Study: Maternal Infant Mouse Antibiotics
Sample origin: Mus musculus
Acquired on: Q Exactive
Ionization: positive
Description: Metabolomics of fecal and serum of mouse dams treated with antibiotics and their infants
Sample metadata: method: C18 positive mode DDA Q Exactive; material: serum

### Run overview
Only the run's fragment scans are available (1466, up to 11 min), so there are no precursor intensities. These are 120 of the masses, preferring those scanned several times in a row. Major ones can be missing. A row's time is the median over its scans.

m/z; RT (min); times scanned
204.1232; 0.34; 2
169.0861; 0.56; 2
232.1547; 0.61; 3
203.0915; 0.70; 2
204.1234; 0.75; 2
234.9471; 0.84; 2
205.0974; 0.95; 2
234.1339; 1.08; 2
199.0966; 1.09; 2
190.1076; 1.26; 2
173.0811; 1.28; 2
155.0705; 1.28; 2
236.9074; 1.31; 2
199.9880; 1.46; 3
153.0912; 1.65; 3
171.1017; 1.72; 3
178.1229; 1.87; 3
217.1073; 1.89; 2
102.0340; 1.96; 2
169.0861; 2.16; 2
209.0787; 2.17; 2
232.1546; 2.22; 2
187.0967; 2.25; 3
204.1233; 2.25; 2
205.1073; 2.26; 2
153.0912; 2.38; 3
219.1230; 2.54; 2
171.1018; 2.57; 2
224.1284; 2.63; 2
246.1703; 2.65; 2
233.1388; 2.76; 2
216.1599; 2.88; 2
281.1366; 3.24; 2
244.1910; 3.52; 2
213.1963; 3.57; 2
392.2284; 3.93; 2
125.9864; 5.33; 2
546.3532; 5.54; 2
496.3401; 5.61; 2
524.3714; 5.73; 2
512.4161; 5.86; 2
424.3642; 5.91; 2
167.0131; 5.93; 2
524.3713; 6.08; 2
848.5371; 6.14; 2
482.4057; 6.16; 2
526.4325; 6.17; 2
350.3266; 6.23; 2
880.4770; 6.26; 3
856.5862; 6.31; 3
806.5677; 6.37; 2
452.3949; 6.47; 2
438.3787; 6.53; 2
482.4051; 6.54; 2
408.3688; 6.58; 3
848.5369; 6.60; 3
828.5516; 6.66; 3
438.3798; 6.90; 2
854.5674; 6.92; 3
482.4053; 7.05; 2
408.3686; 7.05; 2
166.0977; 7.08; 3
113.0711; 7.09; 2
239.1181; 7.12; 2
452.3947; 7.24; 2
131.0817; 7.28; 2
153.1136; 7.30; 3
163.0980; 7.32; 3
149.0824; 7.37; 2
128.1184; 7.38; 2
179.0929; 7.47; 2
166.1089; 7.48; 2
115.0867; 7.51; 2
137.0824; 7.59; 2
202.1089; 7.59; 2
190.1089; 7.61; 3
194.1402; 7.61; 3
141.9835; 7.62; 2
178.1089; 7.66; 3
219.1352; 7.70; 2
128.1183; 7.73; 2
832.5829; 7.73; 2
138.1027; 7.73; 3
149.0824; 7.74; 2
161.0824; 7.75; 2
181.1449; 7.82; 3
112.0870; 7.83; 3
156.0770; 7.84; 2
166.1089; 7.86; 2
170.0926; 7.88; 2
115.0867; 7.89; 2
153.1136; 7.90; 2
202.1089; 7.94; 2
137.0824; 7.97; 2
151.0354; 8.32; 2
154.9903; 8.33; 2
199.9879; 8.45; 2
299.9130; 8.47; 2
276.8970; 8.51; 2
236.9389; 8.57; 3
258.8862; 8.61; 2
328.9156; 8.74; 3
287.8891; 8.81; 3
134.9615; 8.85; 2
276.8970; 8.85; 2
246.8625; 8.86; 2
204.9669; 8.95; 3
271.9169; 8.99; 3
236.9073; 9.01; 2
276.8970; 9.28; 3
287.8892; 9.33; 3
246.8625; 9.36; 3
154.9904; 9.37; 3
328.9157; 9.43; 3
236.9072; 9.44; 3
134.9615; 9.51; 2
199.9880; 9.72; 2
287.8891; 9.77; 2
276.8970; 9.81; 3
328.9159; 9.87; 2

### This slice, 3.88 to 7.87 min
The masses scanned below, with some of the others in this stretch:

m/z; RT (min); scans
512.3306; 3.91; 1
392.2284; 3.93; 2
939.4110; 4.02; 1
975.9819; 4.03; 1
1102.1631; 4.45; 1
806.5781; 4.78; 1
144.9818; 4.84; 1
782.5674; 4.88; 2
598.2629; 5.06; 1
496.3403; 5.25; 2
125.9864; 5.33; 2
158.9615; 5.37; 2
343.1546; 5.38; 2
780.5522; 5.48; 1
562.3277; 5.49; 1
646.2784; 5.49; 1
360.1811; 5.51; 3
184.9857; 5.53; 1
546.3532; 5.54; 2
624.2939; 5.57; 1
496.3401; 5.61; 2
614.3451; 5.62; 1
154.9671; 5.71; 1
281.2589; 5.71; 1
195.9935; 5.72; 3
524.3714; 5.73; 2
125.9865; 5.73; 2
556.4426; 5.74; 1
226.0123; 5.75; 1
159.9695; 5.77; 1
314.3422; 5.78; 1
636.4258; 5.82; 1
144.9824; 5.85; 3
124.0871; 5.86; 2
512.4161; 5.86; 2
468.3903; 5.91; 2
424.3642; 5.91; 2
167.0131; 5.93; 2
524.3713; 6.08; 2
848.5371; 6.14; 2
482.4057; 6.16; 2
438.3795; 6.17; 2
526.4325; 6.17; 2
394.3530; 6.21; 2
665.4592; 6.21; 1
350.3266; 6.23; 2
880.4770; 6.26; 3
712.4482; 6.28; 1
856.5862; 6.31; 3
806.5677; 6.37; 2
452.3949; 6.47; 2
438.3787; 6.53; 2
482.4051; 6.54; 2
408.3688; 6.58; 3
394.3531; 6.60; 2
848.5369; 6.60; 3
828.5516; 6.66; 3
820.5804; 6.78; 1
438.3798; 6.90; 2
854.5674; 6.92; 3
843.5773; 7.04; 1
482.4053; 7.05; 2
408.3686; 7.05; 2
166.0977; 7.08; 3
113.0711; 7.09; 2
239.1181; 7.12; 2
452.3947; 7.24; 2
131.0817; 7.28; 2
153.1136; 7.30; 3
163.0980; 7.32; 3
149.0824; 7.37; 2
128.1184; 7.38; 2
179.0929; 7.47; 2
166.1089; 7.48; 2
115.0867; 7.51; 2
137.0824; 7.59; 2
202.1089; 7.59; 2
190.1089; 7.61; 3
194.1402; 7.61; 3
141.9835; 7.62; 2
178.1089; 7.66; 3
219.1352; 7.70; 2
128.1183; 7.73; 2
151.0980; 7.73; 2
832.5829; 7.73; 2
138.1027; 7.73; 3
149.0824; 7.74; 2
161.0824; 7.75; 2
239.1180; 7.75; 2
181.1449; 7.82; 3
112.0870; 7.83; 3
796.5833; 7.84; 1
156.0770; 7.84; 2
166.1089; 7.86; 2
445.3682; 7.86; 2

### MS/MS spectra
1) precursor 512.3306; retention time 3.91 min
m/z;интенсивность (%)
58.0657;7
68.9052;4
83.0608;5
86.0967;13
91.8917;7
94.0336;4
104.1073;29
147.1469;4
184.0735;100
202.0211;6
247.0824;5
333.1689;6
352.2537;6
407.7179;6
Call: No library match. Formula: undetermined. Low-mass fragments fit 104.1073 C5H14NO+, 86.0967 C5H12N+, 58.0657 C3H8N+.

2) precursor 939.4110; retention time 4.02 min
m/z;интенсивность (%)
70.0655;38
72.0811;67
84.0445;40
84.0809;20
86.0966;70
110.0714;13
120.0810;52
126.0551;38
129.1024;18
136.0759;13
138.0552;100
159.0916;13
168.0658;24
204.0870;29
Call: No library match. Formula: undetermined. Low-mass fragments fit 138.0552 C7H8NO2+, 120.0810 C8H10N+, 86.0966 C5H12N+, 84.0445 C4H6NO+, 72.0811 C4H10N+.

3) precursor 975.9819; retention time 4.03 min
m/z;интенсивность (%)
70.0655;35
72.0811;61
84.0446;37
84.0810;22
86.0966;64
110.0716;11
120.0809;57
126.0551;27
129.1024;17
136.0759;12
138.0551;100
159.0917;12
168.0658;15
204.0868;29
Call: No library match. Formula: undetermined. Low-mass fragments fit 138.0551 C7H8NO2+, 120.0809 C8H10N+, 86.0966 C5H12N+, 84.0446 C4H6NO+, 72.0811 C4H10N+.

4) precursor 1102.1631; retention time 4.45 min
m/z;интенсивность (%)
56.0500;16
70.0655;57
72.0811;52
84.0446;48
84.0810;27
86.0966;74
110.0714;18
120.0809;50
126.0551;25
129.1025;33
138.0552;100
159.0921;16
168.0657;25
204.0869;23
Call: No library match. Formula: undetermined. Low-mass fragments fit 138.0552 C7H8NO2+, 120.0809 C8H10N+, 86.0966 C5H12N+, 72.0811 C4H10N+, 70.0655 C4H8N+.

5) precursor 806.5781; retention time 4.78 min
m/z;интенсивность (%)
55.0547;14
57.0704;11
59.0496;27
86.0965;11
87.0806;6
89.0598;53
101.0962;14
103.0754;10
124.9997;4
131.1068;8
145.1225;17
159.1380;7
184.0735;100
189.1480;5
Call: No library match. Formula: undetermined. Low-mass fragments fit 145.1225 C8H17O2+, 101.0962 C6H13O+, 89.0598 C4H9O2+, 59.0496 C3H7O+, 55.0547 C4H7+.

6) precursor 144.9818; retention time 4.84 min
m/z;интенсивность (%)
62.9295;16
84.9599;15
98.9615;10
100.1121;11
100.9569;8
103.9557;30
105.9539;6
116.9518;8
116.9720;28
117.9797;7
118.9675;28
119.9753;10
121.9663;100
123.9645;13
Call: Likely inorganic or metal-containing ion. Confidence 0.80.

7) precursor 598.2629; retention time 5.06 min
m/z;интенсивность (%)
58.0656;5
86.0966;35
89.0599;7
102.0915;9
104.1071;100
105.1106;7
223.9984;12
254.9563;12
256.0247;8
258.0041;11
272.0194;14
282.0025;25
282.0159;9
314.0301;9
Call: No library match. Formula: undetermined. Low-mass fragments fit 104.1071 C5H14NO+, 102.0915 C5H12NO+, 89.0599 C4H9O2+, 86.0966 C5H12N+, 58.0656 C3H8N+.

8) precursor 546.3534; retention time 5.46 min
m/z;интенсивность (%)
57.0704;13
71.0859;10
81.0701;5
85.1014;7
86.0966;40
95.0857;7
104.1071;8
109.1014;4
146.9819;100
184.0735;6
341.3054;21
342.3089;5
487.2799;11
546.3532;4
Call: Assigned ions: 487.2799 C23H45NaO7P+, 341.3054 C21H41O3+, 146.9819 C2H5NaO4P+, 86.0966 C5H12N+, 71.0859 C5H11+, 57.0704 C4H9+. C26H54NNaO7P+; most likely C26H54NO7P as [M+Na]+. No structure assigned. Confidence 1.00. Class: Glycerophospholipids.

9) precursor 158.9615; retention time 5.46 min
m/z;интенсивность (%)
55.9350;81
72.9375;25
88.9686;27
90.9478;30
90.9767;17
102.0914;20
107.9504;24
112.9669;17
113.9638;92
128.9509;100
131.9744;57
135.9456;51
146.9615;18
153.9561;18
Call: Likely salt cluster ion. Confidence 0.80.

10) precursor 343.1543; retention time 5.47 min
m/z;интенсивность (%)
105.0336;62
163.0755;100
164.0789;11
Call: [M+H]+ of C20H22O5; best candidate, uncertain: Di(propylene glycol) dibenzoate, CC(COCC(C)OC(=O)c1ccccc1)OC(=O)c1ccccc1. Confidence 0.61. Class: Benzene and substituted derivatives.
Possible structures for C20H22O5 [M+H]+ (probability): Di(propylene glycol) dibenzoate, CC(COCC(C)OC(=O)c1ccccc1)OC(=O)c1ccccc1 0.61; 2-(2-benzoyloxypropoxy)propyl benzoate, CC(COC(=O)c1ccccc1)OCC(C)OC(=O)c1ccccc1 0.11; 3-(3-benzoyloxypropoxy)propyl benzoate, O=C(OCCCOCCCOC(=O)c1ccccc1)c1ccccc1 0.10; 2-(1-benzoyloxypropan-2-yloxy)propyl benzoate, CC(COC(=O)c1ccccc1)OC(C)COC(=O)c1ccccc1 0.09; none of these 0.09

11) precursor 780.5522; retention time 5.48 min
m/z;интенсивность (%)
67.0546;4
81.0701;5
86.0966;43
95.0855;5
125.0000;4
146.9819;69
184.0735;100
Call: Assigned product ions: 184.0735 C5H15NO4P+, 125.0000 C2H6O4P+, 95.0855 C7H11+, 86.0966 C5H12N+, 81.0701 C6H9+, 67.0546 C5H7+. Tentatively the lipid PC 36:5 (C44H78NO8P, [M+H]+). Confidence 0.68.

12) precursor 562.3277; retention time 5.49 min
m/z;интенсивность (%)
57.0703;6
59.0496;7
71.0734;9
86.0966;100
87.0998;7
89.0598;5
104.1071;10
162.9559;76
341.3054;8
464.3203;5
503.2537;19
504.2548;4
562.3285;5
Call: Elutes with scan 8, and the two masses fit one molecule, C26H54NO7P, as [M+Na]+ there and [M+K]+ here. Assigned product ions: 503.2537 C23H45KO7P+, 162.9559 C2H5KO4P+, 86.0966 C5H12N+. Likely the lipid LPC 18:0 (C26H54NO7P, [M+K]+). Confidence 0.76.

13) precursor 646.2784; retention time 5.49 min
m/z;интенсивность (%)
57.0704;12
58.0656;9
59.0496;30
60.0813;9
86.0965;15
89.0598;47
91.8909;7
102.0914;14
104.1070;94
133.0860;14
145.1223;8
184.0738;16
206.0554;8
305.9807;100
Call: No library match. Formula: undetermined. Low-mass fragments fit 133.0860 C6H13O3+, 104.1070 C5H14NO+, 89.0598 C4H9O2+, 86.0965 C5H12N+, 59.0496 C3H7O+.

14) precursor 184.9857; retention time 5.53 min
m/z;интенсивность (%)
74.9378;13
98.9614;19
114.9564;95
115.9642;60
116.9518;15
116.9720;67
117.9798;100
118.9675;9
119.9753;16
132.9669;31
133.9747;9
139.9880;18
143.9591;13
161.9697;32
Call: Likely inorganic or metal-containing ion. Confidence 0.80.

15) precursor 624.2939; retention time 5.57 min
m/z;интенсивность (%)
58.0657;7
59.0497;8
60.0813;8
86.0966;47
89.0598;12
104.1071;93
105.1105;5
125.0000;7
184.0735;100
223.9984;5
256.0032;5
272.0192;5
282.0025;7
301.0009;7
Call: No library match. Formula: undetermined. Low-mass fragments fit 104.1071 C5H14NO+, 89.0598 C4H9O2+, 86.0966 C5H12N+, 60.0813 C3H10N+, 59.0497 C3H7O+.

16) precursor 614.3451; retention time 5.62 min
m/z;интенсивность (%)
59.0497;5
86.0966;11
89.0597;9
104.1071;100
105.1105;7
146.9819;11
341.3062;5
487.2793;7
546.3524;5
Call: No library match. Formula: undetermined. Low-mass fragments fit 104.1071 C5H14NO+, 89.0597 C4H9O2+, 86.0966 C5H12N+, 59.0497 C3H7O+.

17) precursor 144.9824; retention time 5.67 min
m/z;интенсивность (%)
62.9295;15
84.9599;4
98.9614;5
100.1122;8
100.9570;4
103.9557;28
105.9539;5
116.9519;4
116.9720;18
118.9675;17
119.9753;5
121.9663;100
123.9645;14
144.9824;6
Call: Likely inorganic or metal-containing ion. Confidence 0.80.

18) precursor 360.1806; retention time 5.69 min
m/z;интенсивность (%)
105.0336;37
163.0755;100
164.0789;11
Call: [M+NH4]+ of C20H22O5; best candidate, uncertain: Di(propylene glycol) dibenzoate, CC(COCC(C)OC(=O)c1ccccc1)OC(=O)c1ccccc1. Confidence 0.63. Class: Benzene and substituted derivatives.
Possible structures for C20H22O5 [M+NH4]+ (probability): Di(propylene glycol) dibenzoate, CC(COCC(C)OC(=O)c1ccccc1)OC(=O)c1ccccc1 0.63; 2-(2-benzoyloxypropoxy)propyl benzoate, CC(COC(=O)c1ccccc1)OCC(C)OC(=O)c1ccccc1 0.14; 2-(1-benzoyloxypropan-2-yloxy)propyl benzoate, CC(COC(=O)c1ccccc1)OC(C)COC(=O)c1ccccc1 0.06; 3-(3-benzoyloxypropoxy)propyl benzoate, O=C(OCCCOCCCOC(=O)c1ccccc1)c1ccccc1 0.04; none of these 0.13

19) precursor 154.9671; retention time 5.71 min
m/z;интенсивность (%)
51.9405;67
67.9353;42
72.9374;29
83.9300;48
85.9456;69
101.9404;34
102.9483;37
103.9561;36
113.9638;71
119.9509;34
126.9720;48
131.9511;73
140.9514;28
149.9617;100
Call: Likely inorganic or metal-containing ion. Confidence 0.80.

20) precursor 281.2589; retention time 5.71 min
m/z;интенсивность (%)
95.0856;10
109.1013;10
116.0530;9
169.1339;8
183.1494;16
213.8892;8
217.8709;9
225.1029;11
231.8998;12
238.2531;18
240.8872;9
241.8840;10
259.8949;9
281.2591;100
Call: Tentative composition C17H33N2O+. A better scan would help confirm this.

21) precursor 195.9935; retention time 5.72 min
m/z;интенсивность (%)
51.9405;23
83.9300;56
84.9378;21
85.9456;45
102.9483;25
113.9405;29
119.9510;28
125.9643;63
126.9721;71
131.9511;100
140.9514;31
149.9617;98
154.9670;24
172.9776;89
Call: Likely inorganic or metal-containing ion. Confidence 0.80.

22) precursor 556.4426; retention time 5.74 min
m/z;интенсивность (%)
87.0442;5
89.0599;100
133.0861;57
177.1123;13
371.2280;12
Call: Likely Octaethylene glycol monododecyl ether, CCCCCCCCCCCCOCCOCCOCCOCCOCCOCCOCCOCCO or a close isomer (C28H58O9, [M+NH4]+). Confidence 0.74.

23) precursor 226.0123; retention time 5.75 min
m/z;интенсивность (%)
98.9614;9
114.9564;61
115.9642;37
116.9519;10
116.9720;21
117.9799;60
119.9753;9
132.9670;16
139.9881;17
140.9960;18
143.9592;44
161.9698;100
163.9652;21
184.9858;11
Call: Likely inorganic or metal-containing ion. Confidence 0.80.

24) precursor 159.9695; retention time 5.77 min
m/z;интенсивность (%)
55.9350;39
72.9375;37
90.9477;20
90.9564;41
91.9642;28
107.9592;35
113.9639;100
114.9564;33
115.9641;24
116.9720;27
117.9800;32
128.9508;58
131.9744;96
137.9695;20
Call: Likely inorganic or metal-containing ion. Confidence 0.80.

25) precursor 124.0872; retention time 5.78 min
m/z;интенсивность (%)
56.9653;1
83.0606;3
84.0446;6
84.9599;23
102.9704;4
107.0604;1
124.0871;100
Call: Tentative composition C6H10N3+. May be an in-source fragment.

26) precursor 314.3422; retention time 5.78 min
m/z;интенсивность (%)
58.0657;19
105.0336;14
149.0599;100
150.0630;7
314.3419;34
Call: Tentative composition C20H44NO+. Some main peaks are unassigned, so the spectrum may be mixed.

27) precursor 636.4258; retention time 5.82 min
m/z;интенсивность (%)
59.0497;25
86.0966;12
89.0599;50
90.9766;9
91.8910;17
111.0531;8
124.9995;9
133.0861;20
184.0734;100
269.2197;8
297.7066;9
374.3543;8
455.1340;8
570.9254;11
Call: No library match. Formula: undetermined. Low-mass fragments fit 133.0861 C6H13O3+, 89.0599 C4H9O2+, 86.0966 C5H12N+, 59.0497 C3H7O+.

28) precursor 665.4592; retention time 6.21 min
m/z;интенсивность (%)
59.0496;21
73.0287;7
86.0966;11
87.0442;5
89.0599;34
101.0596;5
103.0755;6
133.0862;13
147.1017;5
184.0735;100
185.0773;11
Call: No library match. Formula: undetermined. Low-mass fragments fit 133.0862 C6H13O3+, 89.0599 C4H9O2+, 86.0966 C5H12N+, 73.0287 C3H5O2+, 59.0496 C3H7O+.

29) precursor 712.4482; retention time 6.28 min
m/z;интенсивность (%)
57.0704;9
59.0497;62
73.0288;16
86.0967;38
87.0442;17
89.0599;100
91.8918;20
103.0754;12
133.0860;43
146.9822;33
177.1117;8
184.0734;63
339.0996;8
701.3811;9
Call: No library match. Formula: undetermined. Low-mass fragments fit 133.0860 C6H13O3+, 89.0599 C4H9O2+, 87.0442 C4H7O2+, 86.0967 C5H12N+, 59.0497 C3H7O+.

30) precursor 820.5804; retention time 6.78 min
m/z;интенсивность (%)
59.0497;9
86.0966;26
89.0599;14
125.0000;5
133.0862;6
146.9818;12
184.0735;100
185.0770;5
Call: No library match. Formula: undetermined. Low-mass fragments fit 133.0862 C6H13O3+, 89.0599 C4H9O2+, 86.0966 C5H12N+, 59.0497 C3H7O+.

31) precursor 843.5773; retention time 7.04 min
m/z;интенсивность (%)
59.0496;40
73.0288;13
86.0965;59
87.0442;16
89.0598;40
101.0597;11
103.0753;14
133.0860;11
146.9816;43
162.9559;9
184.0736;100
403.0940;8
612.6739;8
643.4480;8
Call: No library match. Formula: undetermined. Low-mass fragments fit 103.0753 C5H11O2+, 89.0598 C4H9O2+, 87.0442 C4H7O2+, 86.0965 C5H12N+, 59.0496 C3H7O+.

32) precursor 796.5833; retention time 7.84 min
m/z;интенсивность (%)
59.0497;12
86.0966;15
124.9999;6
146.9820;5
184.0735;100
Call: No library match. Formula: undetermined. Low-mass fragments fit 86.0966 C5H12N+, 59.0497 C3H7O+.

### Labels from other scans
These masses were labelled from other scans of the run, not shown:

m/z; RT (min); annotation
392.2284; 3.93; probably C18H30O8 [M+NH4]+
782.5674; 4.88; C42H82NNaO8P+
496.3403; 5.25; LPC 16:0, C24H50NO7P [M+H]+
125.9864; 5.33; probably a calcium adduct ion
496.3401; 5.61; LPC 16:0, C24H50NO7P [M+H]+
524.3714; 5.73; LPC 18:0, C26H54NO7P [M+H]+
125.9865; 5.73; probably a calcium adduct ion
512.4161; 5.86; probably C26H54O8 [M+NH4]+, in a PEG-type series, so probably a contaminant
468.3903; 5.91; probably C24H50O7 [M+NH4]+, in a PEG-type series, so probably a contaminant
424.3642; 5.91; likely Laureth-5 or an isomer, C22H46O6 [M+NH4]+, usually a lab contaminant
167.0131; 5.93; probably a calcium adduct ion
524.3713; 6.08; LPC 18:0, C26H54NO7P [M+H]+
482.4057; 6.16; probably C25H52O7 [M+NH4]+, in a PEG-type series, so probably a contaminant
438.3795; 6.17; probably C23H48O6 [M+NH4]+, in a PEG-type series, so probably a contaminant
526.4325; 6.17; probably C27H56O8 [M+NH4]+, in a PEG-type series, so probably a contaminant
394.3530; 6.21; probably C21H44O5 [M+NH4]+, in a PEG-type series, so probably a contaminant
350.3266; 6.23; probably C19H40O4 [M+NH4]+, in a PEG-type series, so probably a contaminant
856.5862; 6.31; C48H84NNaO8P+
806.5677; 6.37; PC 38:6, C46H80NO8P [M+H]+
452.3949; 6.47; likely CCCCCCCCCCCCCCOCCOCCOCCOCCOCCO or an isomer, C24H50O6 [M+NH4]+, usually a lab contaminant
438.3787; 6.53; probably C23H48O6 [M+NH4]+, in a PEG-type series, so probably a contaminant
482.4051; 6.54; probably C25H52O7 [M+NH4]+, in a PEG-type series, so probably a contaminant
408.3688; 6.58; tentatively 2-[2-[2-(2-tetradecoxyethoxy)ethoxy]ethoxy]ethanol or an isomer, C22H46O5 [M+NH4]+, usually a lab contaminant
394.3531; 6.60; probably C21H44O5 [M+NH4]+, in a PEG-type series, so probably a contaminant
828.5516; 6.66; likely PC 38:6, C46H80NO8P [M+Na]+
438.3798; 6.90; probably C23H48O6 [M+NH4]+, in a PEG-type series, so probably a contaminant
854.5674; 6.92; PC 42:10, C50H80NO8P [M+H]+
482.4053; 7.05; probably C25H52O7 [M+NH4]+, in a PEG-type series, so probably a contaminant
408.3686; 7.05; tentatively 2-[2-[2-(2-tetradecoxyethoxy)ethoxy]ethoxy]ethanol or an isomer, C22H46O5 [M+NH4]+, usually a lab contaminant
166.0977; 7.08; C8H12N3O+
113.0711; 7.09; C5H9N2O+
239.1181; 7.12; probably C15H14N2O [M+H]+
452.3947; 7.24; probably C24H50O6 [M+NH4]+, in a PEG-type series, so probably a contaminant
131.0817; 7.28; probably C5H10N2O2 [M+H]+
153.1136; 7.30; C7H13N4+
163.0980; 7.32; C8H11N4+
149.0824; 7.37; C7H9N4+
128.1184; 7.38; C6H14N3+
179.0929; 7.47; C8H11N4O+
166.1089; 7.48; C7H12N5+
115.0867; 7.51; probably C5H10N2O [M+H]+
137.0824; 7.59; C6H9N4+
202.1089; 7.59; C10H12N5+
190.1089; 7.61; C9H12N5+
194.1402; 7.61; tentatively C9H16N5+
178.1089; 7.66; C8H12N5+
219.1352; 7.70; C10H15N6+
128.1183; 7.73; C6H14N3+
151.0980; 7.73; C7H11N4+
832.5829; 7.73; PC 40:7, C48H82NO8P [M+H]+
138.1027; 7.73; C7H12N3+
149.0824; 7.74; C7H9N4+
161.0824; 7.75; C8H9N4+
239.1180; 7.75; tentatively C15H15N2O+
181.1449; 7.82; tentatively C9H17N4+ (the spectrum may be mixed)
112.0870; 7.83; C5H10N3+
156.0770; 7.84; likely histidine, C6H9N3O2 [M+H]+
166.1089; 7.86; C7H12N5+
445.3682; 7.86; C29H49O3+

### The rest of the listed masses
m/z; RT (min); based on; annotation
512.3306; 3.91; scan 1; not assigned
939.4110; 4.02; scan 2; not assigned
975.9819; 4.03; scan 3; not assigned
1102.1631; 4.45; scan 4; not assigned
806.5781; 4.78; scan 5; not assigned
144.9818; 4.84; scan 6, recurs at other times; probably an inorganic or metal-containing ion (perhaps background, or a peak's tail)
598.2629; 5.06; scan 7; not assigned
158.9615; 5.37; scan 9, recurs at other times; probably a salt cluster ion (perhaps background, or a peak's tail)
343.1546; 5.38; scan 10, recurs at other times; tentatively Di(propylene glycol) dibenzoate, C20H22O5 [M+H]+, usually a lab contaminant (perhaps background, or a peak's tail)
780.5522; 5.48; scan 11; tentatively PC 36:5, C44H78NO8P [M+H]+
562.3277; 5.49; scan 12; likely LPC 18:0, C26H54NO7P [M+K]+
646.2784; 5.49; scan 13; not assigned
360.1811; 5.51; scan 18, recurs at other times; tentatively Di(propylene glycol) dibenzoate, C20H22O5 [M+NH4]+, usually a lab contaminant (perhaps background, or a peak's tail)
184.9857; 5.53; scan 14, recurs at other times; probably an inorganic or metal-containing ion (perhaps background, or a peak's tail)
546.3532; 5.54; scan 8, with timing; probably [M+Na]+ of the molecule that gives 562.3277 (likely LPC 18:0)
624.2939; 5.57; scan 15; not assigned
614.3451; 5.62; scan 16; not assigned
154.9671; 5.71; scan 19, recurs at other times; probably an inorganic or metal-containing ion (perhaps background, or a peak's tail)
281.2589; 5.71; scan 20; tentatively C17H33N2O+
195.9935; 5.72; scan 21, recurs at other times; probably an inorganic or metal-containing ion (perhaps background, or a peak's tail)
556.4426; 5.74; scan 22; likely Octaethylene glycol monododecyl ether or an isomer, C28H58O9 [M+NH4]+, usually a lab contaminant
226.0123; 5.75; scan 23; probably an inorganic or metal-containing ion
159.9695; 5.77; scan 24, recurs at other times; probably an inorganic or metal-containing ion (perhaps background, or a peak's tail)
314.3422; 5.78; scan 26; tentatively C20H44NO+ (the spectrum may be mixed)
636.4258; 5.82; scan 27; not assigned
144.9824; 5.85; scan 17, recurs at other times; probably an inorganic or metal-containing ion (perhaps background, or a peak's tail)
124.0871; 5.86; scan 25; tentatively C6H10N3+
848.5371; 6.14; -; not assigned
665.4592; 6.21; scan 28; not assigned
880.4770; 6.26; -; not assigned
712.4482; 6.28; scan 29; not assigned
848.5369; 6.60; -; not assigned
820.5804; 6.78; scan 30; not assigned
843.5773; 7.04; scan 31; not assigned
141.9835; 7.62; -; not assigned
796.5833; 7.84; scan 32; not assigned

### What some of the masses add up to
- At 5.49 min, 2 masses probably come from one molecule, likely LPC 18:0 (C26H54NO7P): 562.3277 [M+K]+ and 546.3532 [M+Na]+.